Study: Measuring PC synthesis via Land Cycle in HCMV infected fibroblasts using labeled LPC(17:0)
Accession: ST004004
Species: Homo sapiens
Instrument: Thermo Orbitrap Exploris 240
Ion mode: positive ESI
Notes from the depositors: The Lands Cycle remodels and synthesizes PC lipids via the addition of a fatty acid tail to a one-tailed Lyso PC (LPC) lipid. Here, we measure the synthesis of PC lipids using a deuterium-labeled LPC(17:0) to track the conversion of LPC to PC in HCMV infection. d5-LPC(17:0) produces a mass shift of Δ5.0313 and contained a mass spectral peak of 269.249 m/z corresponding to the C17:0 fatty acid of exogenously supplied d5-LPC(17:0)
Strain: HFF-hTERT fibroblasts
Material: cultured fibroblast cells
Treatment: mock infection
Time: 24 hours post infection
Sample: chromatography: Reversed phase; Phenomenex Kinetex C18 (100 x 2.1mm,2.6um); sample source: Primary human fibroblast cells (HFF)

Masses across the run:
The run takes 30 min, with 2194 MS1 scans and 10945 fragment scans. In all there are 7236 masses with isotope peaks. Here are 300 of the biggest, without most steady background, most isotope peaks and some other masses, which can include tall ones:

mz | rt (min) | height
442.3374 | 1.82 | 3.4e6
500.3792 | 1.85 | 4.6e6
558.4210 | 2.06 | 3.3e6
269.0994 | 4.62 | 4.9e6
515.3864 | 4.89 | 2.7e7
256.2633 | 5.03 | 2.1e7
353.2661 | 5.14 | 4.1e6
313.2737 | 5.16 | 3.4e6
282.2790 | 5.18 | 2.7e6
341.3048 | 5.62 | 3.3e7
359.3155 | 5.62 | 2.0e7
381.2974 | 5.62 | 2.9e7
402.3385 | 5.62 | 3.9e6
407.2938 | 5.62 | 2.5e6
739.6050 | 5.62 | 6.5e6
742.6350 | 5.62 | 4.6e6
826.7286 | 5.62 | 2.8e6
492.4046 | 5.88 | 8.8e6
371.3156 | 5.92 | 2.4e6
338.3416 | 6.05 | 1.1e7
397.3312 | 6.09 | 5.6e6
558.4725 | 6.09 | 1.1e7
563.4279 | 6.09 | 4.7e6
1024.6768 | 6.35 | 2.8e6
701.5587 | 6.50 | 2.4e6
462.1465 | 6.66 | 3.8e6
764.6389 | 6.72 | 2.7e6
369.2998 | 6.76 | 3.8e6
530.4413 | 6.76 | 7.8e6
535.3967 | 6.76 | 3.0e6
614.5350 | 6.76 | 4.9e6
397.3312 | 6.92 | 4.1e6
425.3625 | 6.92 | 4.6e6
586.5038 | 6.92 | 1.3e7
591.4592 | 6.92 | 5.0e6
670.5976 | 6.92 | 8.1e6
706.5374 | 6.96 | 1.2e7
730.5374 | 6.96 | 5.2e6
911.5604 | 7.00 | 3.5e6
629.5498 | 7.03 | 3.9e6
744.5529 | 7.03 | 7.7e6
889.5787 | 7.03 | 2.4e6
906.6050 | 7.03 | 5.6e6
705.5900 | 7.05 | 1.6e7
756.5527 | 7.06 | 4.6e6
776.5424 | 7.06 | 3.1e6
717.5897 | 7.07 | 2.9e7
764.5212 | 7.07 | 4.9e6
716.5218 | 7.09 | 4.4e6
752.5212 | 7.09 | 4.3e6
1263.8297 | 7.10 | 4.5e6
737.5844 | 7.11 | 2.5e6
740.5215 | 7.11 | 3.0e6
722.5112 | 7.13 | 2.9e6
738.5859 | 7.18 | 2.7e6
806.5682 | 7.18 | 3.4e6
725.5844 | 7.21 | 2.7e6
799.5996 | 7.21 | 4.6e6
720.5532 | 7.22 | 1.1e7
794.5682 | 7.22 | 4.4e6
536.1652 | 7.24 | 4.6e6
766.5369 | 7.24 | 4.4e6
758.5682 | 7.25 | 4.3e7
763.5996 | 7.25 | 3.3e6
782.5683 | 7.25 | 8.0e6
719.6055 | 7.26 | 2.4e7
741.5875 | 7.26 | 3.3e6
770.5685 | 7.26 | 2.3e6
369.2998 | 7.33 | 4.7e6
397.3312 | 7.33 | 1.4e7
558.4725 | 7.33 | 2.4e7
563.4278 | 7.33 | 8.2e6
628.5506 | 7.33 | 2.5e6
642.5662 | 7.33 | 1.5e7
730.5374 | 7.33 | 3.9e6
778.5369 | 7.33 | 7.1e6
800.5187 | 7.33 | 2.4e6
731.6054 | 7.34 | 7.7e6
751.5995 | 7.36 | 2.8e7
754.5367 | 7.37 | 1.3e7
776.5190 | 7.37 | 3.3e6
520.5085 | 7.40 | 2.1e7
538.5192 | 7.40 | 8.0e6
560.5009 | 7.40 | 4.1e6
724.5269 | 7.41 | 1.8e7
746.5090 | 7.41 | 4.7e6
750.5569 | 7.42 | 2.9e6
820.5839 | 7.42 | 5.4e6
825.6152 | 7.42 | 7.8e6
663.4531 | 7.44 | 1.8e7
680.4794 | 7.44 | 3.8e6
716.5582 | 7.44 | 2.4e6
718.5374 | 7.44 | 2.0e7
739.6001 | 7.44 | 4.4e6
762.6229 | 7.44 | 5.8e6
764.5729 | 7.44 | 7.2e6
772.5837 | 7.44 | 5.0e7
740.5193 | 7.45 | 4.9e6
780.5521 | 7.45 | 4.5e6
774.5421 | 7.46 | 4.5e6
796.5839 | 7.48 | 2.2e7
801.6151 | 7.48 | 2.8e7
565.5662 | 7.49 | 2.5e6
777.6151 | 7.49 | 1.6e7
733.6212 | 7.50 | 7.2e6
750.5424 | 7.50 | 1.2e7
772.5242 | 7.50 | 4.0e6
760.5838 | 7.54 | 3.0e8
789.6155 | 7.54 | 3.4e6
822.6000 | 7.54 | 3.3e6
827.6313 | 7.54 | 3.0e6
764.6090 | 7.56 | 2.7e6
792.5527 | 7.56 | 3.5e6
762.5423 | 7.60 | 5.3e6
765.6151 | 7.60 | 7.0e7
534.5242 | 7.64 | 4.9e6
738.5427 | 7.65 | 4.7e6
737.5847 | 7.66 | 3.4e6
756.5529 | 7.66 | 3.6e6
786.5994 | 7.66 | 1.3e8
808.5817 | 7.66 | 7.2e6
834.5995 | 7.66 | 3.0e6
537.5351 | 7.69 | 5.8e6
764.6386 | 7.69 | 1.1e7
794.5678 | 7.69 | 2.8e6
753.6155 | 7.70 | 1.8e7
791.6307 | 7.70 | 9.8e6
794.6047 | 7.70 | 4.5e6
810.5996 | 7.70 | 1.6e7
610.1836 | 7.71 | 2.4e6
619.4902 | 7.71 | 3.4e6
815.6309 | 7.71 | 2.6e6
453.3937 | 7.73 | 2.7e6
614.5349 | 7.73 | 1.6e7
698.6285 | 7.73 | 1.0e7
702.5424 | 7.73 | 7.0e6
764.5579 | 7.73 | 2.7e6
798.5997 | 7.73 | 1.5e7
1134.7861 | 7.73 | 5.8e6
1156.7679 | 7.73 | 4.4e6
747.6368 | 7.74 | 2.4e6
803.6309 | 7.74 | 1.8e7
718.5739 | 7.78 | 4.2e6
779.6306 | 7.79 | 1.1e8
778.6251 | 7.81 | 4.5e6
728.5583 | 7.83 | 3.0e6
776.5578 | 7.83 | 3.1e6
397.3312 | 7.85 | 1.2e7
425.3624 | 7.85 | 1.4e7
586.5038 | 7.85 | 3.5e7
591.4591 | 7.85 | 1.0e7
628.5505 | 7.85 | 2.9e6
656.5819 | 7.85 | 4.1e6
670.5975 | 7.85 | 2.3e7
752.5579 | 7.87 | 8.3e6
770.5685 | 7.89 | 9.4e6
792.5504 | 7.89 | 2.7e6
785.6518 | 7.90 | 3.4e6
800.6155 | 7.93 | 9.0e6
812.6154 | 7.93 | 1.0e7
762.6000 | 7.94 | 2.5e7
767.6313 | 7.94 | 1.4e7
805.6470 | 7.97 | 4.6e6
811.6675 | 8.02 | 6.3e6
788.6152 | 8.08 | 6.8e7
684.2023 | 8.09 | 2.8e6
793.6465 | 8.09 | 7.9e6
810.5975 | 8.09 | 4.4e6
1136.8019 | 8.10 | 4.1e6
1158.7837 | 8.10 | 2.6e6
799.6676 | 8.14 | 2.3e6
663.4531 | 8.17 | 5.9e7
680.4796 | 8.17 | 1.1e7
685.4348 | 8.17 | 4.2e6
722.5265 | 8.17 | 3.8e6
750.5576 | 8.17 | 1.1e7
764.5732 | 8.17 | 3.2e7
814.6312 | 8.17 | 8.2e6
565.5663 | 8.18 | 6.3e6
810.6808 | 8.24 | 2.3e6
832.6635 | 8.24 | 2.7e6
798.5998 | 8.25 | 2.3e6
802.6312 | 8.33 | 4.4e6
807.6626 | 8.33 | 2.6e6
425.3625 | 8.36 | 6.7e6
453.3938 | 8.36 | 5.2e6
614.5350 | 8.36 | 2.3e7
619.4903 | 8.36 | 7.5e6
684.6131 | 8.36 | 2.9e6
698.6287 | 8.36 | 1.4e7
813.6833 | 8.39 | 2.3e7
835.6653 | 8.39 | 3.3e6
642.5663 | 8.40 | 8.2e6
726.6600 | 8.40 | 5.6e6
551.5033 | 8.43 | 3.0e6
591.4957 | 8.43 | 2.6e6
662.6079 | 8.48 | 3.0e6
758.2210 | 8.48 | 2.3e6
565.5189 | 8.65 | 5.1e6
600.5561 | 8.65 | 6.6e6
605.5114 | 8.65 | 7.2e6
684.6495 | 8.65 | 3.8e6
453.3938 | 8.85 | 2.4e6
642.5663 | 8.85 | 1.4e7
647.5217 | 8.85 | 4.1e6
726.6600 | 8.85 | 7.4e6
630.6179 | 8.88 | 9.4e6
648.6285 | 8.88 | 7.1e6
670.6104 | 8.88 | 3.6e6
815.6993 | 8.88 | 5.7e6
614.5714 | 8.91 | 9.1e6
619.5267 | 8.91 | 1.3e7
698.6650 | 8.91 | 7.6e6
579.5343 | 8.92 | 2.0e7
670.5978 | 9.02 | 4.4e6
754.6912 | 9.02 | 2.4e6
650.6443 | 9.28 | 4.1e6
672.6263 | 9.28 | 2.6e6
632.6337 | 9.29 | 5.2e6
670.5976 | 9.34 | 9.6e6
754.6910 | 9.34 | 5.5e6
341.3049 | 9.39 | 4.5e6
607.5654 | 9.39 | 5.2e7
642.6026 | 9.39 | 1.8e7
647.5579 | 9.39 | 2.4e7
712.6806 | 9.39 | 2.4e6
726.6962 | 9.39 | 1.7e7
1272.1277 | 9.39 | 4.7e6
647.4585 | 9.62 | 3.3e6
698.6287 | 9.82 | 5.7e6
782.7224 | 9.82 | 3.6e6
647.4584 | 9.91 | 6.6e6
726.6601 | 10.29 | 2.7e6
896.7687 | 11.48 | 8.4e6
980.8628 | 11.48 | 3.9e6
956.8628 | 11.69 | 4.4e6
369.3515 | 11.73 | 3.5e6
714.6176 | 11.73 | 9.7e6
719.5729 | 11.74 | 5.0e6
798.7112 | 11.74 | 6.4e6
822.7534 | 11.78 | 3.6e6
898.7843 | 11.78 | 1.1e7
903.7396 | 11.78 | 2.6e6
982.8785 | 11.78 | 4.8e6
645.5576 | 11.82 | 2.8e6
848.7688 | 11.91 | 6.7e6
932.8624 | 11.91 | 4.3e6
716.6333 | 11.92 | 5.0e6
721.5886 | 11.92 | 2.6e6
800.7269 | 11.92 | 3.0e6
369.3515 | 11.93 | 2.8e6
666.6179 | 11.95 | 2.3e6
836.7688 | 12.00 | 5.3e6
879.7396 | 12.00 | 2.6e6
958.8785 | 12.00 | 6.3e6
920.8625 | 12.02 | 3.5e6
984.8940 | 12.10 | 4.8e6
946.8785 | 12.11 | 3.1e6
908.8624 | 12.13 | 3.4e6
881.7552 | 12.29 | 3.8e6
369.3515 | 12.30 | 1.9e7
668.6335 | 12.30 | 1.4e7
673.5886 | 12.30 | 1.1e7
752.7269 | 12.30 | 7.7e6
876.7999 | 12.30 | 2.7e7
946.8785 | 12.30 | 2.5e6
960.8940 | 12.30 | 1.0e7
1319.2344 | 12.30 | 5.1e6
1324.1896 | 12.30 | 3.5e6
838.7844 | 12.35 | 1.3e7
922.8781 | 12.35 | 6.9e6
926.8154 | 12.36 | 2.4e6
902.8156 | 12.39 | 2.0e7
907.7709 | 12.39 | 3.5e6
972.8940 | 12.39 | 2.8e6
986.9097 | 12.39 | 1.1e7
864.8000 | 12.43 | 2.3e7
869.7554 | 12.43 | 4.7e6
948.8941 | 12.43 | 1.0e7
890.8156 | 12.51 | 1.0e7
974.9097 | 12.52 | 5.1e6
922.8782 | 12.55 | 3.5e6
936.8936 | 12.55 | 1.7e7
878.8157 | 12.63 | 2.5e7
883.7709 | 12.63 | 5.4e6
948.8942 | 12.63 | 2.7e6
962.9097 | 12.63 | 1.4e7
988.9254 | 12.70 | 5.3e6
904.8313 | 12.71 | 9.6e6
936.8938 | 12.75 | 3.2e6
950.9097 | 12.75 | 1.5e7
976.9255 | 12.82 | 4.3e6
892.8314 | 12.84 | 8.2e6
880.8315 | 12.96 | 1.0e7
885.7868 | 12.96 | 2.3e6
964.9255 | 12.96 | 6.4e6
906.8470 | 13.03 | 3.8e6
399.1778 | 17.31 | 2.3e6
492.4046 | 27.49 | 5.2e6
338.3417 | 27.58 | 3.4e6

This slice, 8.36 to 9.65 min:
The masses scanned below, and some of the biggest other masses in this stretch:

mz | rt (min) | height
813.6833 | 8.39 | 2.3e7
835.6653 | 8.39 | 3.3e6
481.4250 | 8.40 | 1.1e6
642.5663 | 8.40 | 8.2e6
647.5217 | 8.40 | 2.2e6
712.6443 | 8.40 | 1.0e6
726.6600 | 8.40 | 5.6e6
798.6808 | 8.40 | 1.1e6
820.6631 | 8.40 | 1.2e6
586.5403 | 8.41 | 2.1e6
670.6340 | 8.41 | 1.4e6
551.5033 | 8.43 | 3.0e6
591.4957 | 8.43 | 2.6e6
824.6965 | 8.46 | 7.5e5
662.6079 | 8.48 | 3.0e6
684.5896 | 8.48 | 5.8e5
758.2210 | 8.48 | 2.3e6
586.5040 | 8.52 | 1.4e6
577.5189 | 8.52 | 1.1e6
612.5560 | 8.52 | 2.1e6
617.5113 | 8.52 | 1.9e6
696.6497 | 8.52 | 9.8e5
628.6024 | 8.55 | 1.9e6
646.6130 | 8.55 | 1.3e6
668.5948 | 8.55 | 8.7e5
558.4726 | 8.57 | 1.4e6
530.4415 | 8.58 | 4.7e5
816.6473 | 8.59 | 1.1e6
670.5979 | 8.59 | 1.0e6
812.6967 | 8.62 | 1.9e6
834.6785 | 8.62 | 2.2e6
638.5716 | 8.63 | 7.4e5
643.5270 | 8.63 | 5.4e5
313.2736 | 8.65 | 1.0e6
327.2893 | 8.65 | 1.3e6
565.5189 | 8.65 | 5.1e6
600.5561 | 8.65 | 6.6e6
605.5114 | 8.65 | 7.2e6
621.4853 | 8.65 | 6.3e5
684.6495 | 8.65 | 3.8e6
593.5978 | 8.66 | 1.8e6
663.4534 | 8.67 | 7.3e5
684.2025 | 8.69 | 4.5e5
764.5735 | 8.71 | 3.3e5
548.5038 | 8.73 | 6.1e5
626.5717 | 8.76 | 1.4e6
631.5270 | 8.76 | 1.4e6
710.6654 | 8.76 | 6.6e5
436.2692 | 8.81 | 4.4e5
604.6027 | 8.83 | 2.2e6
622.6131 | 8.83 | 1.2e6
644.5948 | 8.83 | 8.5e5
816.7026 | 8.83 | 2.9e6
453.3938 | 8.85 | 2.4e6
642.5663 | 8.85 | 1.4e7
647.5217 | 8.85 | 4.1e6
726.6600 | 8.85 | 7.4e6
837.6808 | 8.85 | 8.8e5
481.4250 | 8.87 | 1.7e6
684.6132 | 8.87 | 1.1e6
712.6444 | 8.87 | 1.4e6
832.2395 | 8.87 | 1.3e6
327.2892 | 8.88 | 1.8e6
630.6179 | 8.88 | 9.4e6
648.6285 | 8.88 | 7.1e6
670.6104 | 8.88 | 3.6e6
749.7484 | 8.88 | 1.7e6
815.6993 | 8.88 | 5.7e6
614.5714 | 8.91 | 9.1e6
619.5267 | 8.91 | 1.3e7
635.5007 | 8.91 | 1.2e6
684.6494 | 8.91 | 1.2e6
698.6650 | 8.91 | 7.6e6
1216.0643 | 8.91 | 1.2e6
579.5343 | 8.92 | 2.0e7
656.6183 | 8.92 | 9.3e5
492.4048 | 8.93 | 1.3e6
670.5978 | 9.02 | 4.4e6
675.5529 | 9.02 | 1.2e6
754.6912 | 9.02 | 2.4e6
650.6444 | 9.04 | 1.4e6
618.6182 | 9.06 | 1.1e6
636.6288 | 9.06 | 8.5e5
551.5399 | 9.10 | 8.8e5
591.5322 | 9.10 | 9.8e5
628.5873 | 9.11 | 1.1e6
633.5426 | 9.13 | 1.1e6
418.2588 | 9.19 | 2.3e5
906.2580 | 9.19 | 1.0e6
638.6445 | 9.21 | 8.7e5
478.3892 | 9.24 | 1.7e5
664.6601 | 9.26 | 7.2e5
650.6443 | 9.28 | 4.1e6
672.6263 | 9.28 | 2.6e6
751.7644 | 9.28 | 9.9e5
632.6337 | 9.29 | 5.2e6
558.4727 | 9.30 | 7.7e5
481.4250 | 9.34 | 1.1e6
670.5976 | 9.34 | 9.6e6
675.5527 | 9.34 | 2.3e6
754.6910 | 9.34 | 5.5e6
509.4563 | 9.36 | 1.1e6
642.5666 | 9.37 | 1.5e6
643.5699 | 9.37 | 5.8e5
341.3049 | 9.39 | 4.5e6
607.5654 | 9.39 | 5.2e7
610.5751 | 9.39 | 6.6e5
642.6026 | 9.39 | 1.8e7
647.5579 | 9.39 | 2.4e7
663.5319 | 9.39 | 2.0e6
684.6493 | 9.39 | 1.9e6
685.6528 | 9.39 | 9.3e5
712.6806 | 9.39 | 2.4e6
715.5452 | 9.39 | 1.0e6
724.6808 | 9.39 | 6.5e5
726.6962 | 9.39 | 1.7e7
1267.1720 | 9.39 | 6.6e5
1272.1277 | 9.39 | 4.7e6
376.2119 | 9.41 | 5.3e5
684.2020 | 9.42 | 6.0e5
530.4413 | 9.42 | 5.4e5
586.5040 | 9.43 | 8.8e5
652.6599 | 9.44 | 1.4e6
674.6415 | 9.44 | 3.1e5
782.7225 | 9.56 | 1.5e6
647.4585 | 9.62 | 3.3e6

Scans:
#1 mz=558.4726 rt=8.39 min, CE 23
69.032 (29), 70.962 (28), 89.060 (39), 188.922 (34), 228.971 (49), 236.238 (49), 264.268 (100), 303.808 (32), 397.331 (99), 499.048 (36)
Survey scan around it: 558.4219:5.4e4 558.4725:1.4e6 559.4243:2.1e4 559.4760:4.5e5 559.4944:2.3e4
Best ion formula, uncertain: C32H64NO6+.
Peaks: m/z 69.032 C4H5O+ | m/z 236.238 C16H30N+ | m/z 264.268 C18H34N+ | m/z 397.331 C24H45O4+ (C8H19NO2 lost)

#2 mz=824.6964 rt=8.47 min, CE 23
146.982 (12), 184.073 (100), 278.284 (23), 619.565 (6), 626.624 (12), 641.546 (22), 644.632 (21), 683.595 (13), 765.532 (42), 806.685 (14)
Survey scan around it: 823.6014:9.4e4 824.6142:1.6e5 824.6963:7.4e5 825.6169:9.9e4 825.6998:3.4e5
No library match. No formula scored well. Mass differences fit H2O to 806.685, C6H12O6 to 644.632.

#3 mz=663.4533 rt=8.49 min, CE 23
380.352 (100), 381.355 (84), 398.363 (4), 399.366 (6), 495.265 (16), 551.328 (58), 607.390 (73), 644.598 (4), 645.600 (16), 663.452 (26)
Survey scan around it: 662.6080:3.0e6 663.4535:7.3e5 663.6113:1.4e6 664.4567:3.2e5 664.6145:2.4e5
Best ion formula, uncertain: C42H64O4P+. This spectrum alone may not be enough to confirm it. The spectrum may be mixed.

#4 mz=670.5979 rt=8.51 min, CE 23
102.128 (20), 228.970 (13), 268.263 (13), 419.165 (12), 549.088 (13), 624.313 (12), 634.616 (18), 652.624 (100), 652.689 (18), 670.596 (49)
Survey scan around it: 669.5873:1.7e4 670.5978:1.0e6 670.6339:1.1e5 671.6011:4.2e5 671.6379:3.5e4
Reads as inorganic or metal-containing ion.

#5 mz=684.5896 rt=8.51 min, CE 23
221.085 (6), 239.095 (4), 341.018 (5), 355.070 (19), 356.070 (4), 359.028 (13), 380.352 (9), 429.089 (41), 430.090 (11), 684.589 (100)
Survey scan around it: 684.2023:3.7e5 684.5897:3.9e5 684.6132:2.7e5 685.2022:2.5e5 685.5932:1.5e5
Ion formula C42H79NNaO4+; adduct and structure open. Another ion of the same compound would help confirm this. The spectrum may be mixed.

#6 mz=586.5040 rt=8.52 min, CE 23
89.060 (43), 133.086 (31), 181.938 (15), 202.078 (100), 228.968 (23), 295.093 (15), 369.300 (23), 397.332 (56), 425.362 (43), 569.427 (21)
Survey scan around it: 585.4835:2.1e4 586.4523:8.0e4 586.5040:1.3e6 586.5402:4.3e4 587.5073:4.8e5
Ion formula C34H68NO6+; adduct and structure open.

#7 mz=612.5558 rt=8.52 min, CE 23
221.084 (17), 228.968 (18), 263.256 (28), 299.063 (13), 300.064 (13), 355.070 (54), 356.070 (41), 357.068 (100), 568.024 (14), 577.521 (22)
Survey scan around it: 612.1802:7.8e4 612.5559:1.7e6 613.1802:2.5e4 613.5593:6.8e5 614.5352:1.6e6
Ion formula C37H74NO5+; adduct and structure open. A better scan would help confirm this. Some main peaks are unassigned, so the spectrum may be mixed.

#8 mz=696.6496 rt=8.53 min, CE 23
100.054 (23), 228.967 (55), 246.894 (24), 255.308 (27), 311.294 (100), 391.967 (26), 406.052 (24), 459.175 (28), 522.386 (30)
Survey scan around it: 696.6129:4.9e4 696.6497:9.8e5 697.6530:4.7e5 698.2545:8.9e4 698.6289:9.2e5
Best ion formula, uncertain: C43H86NO5+.

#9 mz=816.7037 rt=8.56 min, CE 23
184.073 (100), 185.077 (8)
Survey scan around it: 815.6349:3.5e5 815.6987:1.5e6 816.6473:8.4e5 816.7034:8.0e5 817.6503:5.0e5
Probably SM 42:1;O2, C47H95N2O6P, as [M+H]+. The selected precursor is its M+1 isotope peak. The spectrum may be mixed.

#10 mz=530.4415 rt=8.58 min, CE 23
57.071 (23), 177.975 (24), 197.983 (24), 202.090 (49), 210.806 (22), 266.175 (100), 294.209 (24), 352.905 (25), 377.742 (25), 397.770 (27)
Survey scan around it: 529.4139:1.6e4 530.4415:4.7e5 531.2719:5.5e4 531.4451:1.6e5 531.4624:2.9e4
Best ion formula, uncertain: C30H60NO6+. A better scan would help confirm this. Some main peaks are unassigned, so the spectrum may be mixed.

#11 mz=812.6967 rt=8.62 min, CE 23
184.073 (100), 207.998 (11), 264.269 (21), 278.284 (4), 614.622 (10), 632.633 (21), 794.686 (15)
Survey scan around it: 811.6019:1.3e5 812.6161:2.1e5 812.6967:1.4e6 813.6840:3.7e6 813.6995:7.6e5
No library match. No formula scored well. Mass differences fit H2O to 794.686, C6H12O6 to 632.633.

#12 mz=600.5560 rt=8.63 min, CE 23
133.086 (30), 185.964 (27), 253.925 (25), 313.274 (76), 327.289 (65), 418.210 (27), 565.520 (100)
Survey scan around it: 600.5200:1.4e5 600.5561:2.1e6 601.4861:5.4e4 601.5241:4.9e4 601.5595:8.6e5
diacylglycerol; DG 16:0_17:0; C36H70O5; [M+NH4]+.
Peaks: m/z 313.274 C19H37O3+ | m/z 327.289 C20H39O3+ | m/z 565.520 C36H69O4+ (H2O + NH3 lost)

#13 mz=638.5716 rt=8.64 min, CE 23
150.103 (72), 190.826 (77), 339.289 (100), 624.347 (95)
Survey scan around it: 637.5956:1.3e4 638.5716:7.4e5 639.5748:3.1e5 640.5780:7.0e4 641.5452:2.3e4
Likely formula C39H72O5 ([M+NH4]+, ion C39H76NO5+).

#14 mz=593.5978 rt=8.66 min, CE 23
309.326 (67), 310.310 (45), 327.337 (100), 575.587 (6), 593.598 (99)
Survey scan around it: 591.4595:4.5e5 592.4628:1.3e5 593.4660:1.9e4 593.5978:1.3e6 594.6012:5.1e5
Tentatively CCCCCCCCCCCCCCCCCC(=O)NCCNC(=O)CCCCCCCCCCCCCCCCC or a related isomer (C38H76N2O2, [M+H]+). Likely class: Fatty Acyls.
Peaks: m/z 309.326 C20H41N2+ | m/z 310.310 C20H40NO+ | m/z 327.337 C20H43N2O+ | m/z 575.587 C38H75N2O+ (H2O lost) | m/z 593.598 C38H77N2O2+ (precursor)

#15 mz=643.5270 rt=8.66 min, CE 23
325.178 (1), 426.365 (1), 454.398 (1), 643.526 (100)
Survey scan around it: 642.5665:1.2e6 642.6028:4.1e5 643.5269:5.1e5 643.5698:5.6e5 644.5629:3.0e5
Appears at about the same time as scan 13, and the two masses fit one molecule, C39H72O5, as [M+NH4]+ there and [M+Na]+ here. That would make the ion C39H72NaO5+.

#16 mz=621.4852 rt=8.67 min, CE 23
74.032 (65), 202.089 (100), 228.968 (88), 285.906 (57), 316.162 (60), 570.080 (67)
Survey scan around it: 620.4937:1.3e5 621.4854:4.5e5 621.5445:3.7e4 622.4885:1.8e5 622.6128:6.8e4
Comes out with scan 12, and the two masses fit one molecule, C36H70O5, as [M+NH4]+ there and [M+K]+ here. That would make the ion C36H70KO5+.

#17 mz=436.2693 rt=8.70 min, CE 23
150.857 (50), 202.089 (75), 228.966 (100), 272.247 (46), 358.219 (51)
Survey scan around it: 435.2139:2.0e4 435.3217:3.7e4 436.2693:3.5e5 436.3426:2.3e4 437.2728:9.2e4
Best ion formula, uncertain: C24H38NO6+. A better scan would help confirm this. Some main peaks are unassigned, so the spectrum may be mixed.

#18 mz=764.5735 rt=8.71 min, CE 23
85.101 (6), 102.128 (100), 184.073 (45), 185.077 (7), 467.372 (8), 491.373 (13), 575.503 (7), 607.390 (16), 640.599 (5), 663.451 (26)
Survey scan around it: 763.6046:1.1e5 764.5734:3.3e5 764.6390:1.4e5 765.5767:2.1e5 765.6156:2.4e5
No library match. No formula scored well.

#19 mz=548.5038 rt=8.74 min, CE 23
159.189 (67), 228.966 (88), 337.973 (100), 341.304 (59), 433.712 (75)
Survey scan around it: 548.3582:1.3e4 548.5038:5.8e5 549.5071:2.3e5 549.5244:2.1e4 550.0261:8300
Reads as inorganic or metal-containing ion.

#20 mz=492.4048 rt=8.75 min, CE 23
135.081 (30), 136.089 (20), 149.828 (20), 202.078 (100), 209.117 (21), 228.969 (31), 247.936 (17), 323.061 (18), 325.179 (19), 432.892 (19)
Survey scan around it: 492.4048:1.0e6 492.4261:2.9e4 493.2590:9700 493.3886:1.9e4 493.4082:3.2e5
Best ion formula, uncertain: C30H54NO4+. A better scan would help confirm this.

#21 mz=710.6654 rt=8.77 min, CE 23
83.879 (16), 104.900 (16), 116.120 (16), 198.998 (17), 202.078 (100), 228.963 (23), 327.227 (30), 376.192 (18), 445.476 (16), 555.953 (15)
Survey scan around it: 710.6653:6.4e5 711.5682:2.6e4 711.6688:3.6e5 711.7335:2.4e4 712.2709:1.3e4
Best ion formula, uncertain: C44H88NO5+.

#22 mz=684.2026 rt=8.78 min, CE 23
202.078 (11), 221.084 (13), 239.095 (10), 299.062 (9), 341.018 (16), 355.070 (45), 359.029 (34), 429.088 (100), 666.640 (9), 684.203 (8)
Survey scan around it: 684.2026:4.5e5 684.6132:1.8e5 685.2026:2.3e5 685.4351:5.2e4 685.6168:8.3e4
Reads as siloxane background ion.

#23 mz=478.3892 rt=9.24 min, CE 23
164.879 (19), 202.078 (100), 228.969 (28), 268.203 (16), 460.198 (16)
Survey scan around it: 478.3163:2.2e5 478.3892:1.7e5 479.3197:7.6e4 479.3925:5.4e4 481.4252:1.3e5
Best ion formula, uncertain: C29H52NO4+. The spectrum may be mixed.

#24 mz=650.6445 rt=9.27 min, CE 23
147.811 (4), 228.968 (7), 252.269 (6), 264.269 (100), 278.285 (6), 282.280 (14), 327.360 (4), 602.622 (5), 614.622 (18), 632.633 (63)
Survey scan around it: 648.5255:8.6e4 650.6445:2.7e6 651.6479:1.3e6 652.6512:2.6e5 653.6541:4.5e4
Cer 18:1;O2/24:0, C42H83NO3, [M+H]+; ceramide by its class-specific fragments.
Peaks: m/z 252.269 C17H34N+ | m/z 264.269 C18H34N+ | m/z 278.285 C19H36N+ | m/z 282.280 C18H36NO+ | m/z 602.622 C41H80NO+ (CH4O2 lost) | m/z 614.622 C42H80NO+ (2 H2O lost) | m/z 632.633 C42H82NO2+ (H2O lost)

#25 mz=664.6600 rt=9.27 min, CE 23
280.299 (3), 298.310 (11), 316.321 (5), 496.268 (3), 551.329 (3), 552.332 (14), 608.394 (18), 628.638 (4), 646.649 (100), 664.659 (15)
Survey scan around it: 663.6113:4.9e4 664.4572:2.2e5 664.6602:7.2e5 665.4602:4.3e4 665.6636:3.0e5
Tentatively the lipid Cer 43:1;O2 (C43H85NO3, [M+H]+).
Peaks: m/z 298.310 C19H40NO+ | m/z 316.321 C19H42NO2+ | m/z 628.638 C43H82NO+ (2 H2O lost) | m/z 646.649 C43H84NO2+ (H2O lost) | m/z 664.659 C43H86NO3+ (precursor)

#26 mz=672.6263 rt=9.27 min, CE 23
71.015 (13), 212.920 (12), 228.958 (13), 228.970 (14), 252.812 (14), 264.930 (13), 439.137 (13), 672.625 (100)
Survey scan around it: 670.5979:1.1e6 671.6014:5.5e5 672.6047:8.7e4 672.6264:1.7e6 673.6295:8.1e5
Comes out with scan 24, and together they fit one molecule, C42H83NO3, as [M+H]+ there and [M+Na]+ here. The ion is then C42H83NNaO3+.

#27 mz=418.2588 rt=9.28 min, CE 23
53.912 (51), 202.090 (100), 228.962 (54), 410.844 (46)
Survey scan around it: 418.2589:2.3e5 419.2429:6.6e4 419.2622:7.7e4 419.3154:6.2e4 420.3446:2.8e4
Best ion formula, uncertain: C24H36NO5+. Some main peaks are unassigned, so the spectrum may be mixed.

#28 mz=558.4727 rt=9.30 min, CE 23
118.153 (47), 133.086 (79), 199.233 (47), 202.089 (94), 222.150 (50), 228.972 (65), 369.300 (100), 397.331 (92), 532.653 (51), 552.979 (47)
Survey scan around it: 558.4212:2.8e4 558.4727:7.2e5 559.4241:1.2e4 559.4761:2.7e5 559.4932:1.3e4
Best ion formula, uncertain: C32H64NO6+. Some main peaks are unassigned, so the spectrum may be mixed.

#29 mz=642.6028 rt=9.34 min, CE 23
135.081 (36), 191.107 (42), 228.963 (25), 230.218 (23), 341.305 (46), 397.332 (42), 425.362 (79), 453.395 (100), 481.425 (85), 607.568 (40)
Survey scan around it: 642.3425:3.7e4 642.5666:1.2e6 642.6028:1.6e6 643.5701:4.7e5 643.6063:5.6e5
Lipid: DG 18:0_18:0 (C39H76O5, [M+NH4]+). The spectrum gives chain length, not branching or attachment site.
Peaks: m/z 135.081 C9H11O+ | m/z 191.107 C12H15O2+ | m/z 341.305 C21H41O3+

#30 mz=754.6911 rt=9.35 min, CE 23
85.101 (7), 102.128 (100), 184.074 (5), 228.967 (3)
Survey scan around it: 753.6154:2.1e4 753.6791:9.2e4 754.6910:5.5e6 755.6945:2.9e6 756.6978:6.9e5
Best ion formula, uncertain: C46H92NO6+.
Peaks: m/z 85.101 C6H13+

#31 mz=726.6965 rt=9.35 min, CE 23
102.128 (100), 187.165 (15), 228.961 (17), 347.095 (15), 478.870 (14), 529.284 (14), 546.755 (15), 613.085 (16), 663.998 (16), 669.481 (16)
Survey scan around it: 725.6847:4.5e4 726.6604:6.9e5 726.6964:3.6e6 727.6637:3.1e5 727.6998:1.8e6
Best ion formula, uncertain: C45H92NO5+.

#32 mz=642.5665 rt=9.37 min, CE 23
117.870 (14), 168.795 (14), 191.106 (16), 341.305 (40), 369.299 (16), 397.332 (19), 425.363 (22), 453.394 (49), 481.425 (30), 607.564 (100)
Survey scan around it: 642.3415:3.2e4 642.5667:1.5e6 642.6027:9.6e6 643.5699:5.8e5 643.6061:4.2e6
Ion formula C38H76NO6+; adduct and structure open. Likely class: Glycerolipids. The spectrum may be mixed.
Peaks: m/z 191.106 C12H15O2+ | m/z 341.305 C21H41O3+ | m/z 397.332 C24H45O4+ | m/z 425.363 C26H49O4+ | m/z 453.394 C28H53O4+ (C10H23NO2 lost) | m/z 481.425 C30H57O4+ (C8H19NO2 lost)

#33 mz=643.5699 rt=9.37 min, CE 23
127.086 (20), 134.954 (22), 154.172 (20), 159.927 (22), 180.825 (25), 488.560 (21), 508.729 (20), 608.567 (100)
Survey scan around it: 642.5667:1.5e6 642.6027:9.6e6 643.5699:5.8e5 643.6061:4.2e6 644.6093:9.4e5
Ion formula C38H76NO6+; adduct and structure open. The selected precursor is its M+1 isotope peak. The spectrum may be mixed.

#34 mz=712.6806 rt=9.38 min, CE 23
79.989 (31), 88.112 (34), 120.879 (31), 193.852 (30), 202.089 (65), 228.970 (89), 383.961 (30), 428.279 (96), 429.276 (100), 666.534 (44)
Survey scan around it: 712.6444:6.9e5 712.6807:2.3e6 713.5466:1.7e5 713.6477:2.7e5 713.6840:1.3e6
Best ion formula, uncertain: C44H90NO5+. A better scan would help confirm this.

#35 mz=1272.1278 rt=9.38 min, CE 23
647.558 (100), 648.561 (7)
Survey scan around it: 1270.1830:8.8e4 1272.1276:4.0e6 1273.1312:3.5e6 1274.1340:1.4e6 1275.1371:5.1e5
Comes out with scan 29, and together they fit one molecule, C39H76O5, as [M+NH4]+ there and [2M+Na]+ here. The ion is then C78H152NaO10+.

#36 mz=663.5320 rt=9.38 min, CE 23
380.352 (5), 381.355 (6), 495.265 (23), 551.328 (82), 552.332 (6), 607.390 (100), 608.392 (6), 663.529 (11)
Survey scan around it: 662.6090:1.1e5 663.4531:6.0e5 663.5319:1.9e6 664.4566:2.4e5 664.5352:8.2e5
Elutes with scan 29, and together they fit one molecule, C39H76O5, as [M+NH4]+ there and [M+K]+ here. That would make the ion C39H76KO5+.

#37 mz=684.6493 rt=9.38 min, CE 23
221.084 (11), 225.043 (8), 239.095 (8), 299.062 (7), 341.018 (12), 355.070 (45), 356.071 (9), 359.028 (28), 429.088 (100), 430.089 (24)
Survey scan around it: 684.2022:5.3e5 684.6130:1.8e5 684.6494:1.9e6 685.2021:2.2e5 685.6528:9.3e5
Best ion formula, uncertain: C42H86NO5+. This spectrum alone may not be enough to confirm it. Some main peaks are unassigned, so the spectrum may be mixed.

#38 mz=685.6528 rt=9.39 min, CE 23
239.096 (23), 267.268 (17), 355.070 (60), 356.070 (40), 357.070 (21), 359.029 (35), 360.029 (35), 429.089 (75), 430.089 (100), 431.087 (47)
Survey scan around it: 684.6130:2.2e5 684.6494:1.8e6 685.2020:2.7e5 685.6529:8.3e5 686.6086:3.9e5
Reads as siloxane background ion.

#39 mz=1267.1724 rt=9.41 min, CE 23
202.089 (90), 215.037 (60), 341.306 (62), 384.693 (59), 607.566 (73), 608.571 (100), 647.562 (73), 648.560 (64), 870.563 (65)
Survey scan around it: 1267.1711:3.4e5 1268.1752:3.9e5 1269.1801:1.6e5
Best ion formula, uncertain: C78H156NO10+. Another ion of the same compound would help confirm this. Some main peaks are unassigned, so the spectrum may be mixed.

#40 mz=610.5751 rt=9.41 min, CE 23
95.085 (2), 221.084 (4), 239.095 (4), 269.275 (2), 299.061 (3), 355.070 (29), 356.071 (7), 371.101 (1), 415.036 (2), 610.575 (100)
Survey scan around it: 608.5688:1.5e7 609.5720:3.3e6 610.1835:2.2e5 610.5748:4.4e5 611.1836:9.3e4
Reads as siloxane background ion.

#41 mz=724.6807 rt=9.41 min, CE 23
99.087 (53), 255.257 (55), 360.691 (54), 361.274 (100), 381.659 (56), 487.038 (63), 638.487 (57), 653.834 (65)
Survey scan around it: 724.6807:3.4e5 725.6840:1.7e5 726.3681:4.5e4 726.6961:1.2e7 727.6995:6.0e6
Best ion formula, uncertain: C45H90NO5+.

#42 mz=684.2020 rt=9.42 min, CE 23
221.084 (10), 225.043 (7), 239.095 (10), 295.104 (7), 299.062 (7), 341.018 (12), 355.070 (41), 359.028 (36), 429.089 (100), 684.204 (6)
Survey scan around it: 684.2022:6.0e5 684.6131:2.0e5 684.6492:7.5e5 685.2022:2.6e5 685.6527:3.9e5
Reads as siloxane background ion. The spectrum may be mixed.

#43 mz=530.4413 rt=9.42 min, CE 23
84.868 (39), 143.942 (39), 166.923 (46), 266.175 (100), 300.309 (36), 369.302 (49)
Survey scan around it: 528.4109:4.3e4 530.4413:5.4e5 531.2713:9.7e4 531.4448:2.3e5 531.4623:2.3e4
Best ion formula, uncertain: C30H60NO6+. A better scan would help confirm this.

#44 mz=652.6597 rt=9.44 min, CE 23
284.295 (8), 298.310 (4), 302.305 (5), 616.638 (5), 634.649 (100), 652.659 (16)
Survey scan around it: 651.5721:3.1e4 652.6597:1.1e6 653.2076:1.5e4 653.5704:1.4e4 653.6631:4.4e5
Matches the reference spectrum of Cer 42:0;O2: C42H85NO3, ion [M+H]+. Compound class: ceramide.
Peaks: m/z 284.295 C18H38NO+ | m/z 302.305 C18H40NO2+ | m/z 616.638 C42H82NO+ (2 H2O lost) | m/z 634.649 C42H84NO2+ (H2O lost) | m/z 652.659 C42H86NO3+ (precursor)

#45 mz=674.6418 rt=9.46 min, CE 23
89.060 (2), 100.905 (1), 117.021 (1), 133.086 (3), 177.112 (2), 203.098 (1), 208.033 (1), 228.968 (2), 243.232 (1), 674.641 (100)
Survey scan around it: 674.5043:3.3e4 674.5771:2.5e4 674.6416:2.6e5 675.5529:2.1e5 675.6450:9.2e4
Elutes with scan 44, and together they fit one molecule, C42H85NO3, as [M+H]+ there and [M+Na]+ here. Probably Cer 42:0;O2, C42H85NO3, as [M+Na]+. Another ion of the same compound would help confirm this.
Peaks: m/z 243.232 C15H31O2+ | m/z 674.641 C42H85NNaO3+ (precursor)

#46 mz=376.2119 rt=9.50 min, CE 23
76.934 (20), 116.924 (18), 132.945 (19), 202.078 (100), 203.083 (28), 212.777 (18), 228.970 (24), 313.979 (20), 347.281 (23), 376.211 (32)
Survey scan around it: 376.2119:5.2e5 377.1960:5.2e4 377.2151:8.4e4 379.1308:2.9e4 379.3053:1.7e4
Best ion formula, uncertain: C21H30NO5+. A better scan would help confirm this. Some main peaks are unassigned, so the spectrum may be mixed.

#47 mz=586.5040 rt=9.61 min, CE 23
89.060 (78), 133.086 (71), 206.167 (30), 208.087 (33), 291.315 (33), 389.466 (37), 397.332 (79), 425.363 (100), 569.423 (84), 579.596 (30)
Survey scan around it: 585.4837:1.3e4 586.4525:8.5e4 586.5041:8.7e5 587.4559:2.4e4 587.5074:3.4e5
Likely formula C34H64O6 ([M+NH4]+, ion C34H68NO6+).
Peaks: m/z 206.167 C14H22O+• | m/z 397.332 C24H45O4+ (C10H23NO2 lost) | m/z 425.363 C26H49O4+ (C8H19NO2 lost)

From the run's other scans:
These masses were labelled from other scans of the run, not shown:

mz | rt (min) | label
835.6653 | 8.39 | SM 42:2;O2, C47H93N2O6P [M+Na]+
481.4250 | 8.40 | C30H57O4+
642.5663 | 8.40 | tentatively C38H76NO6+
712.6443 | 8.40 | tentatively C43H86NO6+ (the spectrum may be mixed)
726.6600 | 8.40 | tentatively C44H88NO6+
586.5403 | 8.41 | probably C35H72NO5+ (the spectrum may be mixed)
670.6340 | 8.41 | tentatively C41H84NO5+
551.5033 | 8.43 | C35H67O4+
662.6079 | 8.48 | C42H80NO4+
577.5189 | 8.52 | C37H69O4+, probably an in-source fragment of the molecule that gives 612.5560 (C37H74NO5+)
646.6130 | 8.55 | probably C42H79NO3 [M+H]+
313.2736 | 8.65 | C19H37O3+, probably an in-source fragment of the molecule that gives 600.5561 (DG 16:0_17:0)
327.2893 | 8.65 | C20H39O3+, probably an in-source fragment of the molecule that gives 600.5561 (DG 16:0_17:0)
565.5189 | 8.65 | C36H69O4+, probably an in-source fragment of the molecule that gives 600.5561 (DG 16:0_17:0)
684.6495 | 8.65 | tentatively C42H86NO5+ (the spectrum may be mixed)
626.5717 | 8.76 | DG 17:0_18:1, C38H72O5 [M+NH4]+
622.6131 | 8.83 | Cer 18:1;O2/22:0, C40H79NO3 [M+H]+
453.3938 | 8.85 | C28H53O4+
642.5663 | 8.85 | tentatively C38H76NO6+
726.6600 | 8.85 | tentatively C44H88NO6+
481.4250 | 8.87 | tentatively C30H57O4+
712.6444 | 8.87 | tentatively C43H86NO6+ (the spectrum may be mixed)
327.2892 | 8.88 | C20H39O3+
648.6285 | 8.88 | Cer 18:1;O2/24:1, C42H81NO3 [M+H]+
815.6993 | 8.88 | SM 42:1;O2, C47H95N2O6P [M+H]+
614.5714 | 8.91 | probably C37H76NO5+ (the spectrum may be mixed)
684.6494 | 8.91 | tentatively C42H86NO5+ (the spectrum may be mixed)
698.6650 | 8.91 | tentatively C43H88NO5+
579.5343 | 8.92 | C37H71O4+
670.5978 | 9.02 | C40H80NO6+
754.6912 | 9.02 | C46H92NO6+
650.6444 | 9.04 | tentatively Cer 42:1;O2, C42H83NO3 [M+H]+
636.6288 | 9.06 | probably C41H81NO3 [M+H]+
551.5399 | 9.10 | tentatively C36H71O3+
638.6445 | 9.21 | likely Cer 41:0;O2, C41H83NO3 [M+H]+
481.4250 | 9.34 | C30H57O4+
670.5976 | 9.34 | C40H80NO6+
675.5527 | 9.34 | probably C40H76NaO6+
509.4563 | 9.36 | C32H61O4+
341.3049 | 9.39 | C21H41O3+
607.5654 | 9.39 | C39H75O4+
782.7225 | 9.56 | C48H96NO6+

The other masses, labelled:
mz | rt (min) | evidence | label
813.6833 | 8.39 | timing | probably [M+H]+ of the molecule that gives 835.6653 (SM 42:2;O2)
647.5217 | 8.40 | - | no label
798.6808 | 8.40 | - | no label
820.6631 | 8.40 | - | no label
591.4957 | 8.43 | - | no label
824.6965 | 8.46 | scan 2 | no label
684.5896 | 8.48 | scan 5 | probably C42H79NNaO4+ (the spectrum may be mixed)
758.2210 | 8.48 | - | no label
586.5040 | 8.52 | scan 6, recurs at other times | probably C34H68NO6+ (perhaps background, or a peak's tail)
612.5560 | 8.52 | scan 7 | probably C37H74NO5+ (the spectrum may be mixed)
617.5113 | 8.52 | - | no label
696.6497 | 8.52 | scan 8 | tentatively C43H86NO5+
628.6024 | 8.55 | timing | probably [M+H-H2O]+ of the molecule that gives 646.6130 (C42H79NO3)
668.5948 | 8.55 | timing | probably [M+Na]+ of the molecule that gives 646.6130 (C42H79NO3)
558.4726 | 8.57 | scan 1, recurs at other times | tentatively C32H64NO6+ (perhaps background, or a peak's tail)
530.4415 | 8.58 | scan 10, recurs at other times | tentatively C30H60NO6+ (the spectrum may be mixed) (perhaps background, or a peak's tail)
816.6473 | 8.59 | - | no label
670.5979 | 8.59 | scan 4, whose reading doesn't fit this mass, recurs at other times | no label (perhaps background, or a peak's tail)
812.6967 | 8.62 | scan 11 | no label
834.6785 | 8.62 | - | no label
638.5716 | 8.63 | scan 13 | probably C39H72O5 [M+NH4]+
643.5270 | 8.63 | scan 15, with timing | probably [M+Na]+ of the molecule that gives 638.5716 (C39H72O5)
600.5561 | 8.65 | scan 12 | DG 16:0_17:0, C36H70O5 [M+NH4]+
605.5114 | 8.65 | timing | probably [M+Na]+ of the molecule that gives 600.5561 (DG 16:0_17:0)
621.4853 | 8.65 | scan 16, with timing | probably [M+K]+ of the molecule that gives 600.5561 (DG 16:0_17:0)
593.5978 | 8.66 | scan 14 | tentatively CCCCCCCCCCCCCCCCCC(=O)NCCNC(=O)CCCCCCCCCCCCCCCCC or an isomer, C38H76N2O2 [M+H]+, usually a lab contaminant
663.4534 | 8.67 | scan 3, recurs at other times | tentatively C42H64O4P+ (the spectrum may be mixed) (perhaps background, or a peak's tail)
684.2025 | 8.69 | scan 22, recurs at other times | probably a siloxane background ion (perhaps background, or a peak's tail)
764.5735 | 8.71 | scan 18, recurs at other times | no label (perhaps background, or a peak's tail)
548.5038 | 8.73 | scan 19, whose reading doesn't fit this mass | no label
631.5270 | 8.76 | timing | probably [M+Na]+ of the molecule that gives 626.5717 (DG 17:0_18:1)
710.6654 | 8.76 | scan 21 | tentatively C44H88NO5+
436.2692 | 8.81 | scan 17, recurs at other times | tentatively C24H38NO6+ (the spectrum may be mixed) (perhaps background, or a peak's tail)
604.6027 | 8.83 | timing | probably [M+H-H2O]+ of the molecule that gives 622.6131 (Cer 18:1;O2/22:0)
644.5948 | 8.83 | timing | probably [M+Na]+ of the molecule that gives 622.6131 (Cer 18:1;O2/22:0)
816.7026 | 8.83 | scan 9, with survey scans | probably an isotope peak of 815.6993
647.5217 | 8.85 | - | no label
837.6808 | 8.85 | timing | probably [M+Na]+ of the molecule that gives 815.6993 (SM 42:1;O2)
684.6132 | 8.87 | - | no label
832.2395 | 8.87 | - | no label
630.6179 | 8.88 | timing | probably [M+H-H2O]+ of the molecule that gives 648.6285 (Cer 18:1;O2/24:1)
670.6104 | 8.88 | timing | probably [M+Na]+ of the molecule that gives 648.6285 (Cer 18:1;O2/24:1)
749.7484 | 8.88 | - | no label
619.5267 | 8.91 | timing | probably [M+Na]+ of the molecule that gives 614.5714 (C37H72O5)
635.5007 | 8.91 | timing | probably [M+K]+ of the molecule that gives 614.5714 (C37H72O5)
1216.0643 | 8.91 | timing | probably [2M+Na]+ of the molecule that gives 614.5714 (C37H72O5)
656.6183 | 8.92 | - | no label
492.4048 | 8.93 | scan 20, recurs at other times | tentatively C30H54NO4+ (perhaps background, or a peak's tail)
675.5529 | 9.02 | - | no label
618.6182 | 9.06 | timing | probably [M+H-H2O]+ of the molecule that gives 636.6288 (C41H81NO3)
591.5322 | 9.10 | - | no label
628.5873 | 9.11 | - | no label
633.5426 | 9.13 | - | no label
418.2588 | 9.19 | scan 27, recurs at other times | tentatively C24H36NO5+ (the spectrum may be mixed) (perhaps background, or a peak's tail)
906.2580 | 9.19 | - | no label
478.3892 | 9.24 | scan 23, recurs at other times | tentatively C29H52NO4+ (the spectrum may be mixed) (perhaps background, or a peak's tail)
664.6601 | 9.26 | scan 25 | tentatively Cer 43:1;O2, C43H85NO3 [M+H]+
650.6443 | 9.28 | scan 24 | Cer 18:1;O2/24:0, C42H83NO3 [M+H]+
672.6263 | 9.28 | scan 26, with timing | probably [M+Na]+ of the molecule that gives 650.6443 (Cer 18:1;O2/24:0)
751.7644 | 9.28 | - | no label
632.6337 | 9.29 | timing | probably [M+H-H2O]+ of the molecule that gives 650.6443 (Cer 18:1;O2/24:0)
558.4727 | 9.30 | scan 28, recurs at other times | tentatively C32H64NO6+ (the spectrum may be mixed) (perhaps background, or a peak's tail)
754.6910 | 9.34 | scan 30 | tentatively C46H92NO6+
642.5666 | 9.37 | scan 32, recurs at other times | C38H76NO6+ (the spectrum may be mixed) (perhaps background, or a peak's tail)
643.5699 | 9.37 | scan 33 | perhaps an isotope peak of C38H76NO6+
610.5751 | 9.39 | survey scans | probably an isotope peak of 607.5654
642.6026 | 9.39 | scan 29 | DG 18:0_18:0, C39H76O5 [M+NH4]+
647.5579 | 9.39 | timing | probably [M+Na]+ of the molecule that gives 642.6026 (DG 18:0_18:0)
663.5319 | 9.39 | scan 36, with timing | probably [M+K]+ of the molecule that gives 642.6026 (DG 18:0_18:0)
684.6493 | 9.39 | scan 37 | tentatively C42H86NO5+ (the spectrum may be mixed)
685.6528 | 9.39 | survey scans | probably an isotope peak of 684.6493
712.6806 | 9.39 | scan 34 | tentatively C44H90NO5+
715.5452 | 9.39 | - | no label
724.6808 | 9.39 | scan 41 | tentatively C45H90NO5+
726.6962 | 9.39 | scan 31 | tentatively C45H92NO5+
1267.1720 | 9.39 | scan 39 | tentatively C78H156NO10+ (the spectrum may be mixed)
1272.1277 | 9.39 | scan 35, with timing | probably [2M+Na]+ of the molecule that gives 642.6026 (DG 18:0_18:0)
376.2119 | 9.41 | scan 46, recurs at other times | tentatively C21H30NO5+ (the spectrum may be mixed) (perhaps background, or a peak's tail)
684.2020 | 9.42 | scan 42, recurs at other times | probably a siloxane background ion (perhaps background, or a peak's tail)
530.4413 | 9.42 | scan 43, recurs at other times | tentatively C30H60NO6+ (perhaps background, or a peak's tail)
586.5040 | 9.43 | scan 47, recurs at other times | probably C34H64O6 [M+NH4]+ (perhaps background, or a peak's tail)
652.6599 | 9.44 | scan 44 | putatively Cer 42:0;O2, C42H85NO3 [M+H]+
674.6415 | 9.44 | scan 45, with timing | probably [M+Na]+ of the molecule that gives 652.6599 (putatively Cer 42:0;O2)
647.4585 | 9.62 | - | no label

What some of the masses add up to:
- At 8.39 min, 2 masses probably come from one molecule, SM 42:2;O2 (C47H93N2O6P): 835.6653 [M+Na]+ and 813.6833 [M+H]+.
- At 8.55 min, 3 masses probably come from one molecule, C42H79NO3: 646.6130 [M+H]+, 668.5948 [M+Na]+ and 628.6024 [M+H-H2O]+.
- At 8.63 min, 2 masses probably come from one molecule, C39H72O5: 638.5716 [M+NH4]+ and 643.5270 [M+Na]+.
- At 8.65 min, 6 masses probably come from one molecule, DG 16:0_17:0 (C36H70O5): 600.5561 [M+NH4]+, 605.5114 [M+Na]+, 621.4853 [M+K]+, 313.2736 fragment, 327.2893 fragment and 565.5189 fragment.
- At 8.76 min, 2 masses probably come from one molecule, DG 17:0_18:1 (C38H72O5): 626.5717 [M+NH4]+ and 631.5270 [M+Na]+.
- At 8.83 min, 3 masses probably come from one molecule, Cer 18:1;O2/22:0 (C40H79NO3): 622.6131 [M+H]+, 644.5948 [M+Na]+ and 604.6027 [M+H-H2O]+.
- At 8.88 min, 3 masses probably come from one molecule, Cer 18:1;O2/24:1 (C42H81NO3): 648.6285 [M+H]+, 670.6104 [M+Na]+ and 630.6179 [M+H-H2O]+.
- At 8.88 min, 2 masses probably come from one molecule, SM 42:1;O2 (C47H95N2O6P): 815.6993 [M+H]+ and 837.6808 [M+Na]+.
- At 8.91 min, 4 masses probably come from one molecule, C37H72O5: 614.5714 [M+NH4]+, 619.5267 [M+Na]+, 635.5007 [M+K]+ and 1216.0643 [2M+Na]+.
- At 9.06 min, 2 masses probably come from one molecule, C41H81NO3: 636.6288 [M+H]+ and 618.6182 [M+H-H2O]+.
- At 9.28 min, 3 masses probably come from one molecule, Cer 18:1;O2/24:0 (C42H83NO3): 650.6443 [M+H]+, 672.6263 [M+Na]+ and 632.6337 [M+H-H2O]+.
- At 9.39 min, 4 masses probably come from one molecule, DG 18:0_18:0 (C39H76O5): 642.6026 [M+NH4]+, 647.5579 [M+Na]+, 663.5319 [M+K]+ and 1272.1277 [2M+Na]+.
- At 9.44 min, 2 masses probably come from one molecule, putatively Cer 42:0;O2 (C42H85NO3): 652.6599 [M+H]+ and 674.6415 [M+Na]+.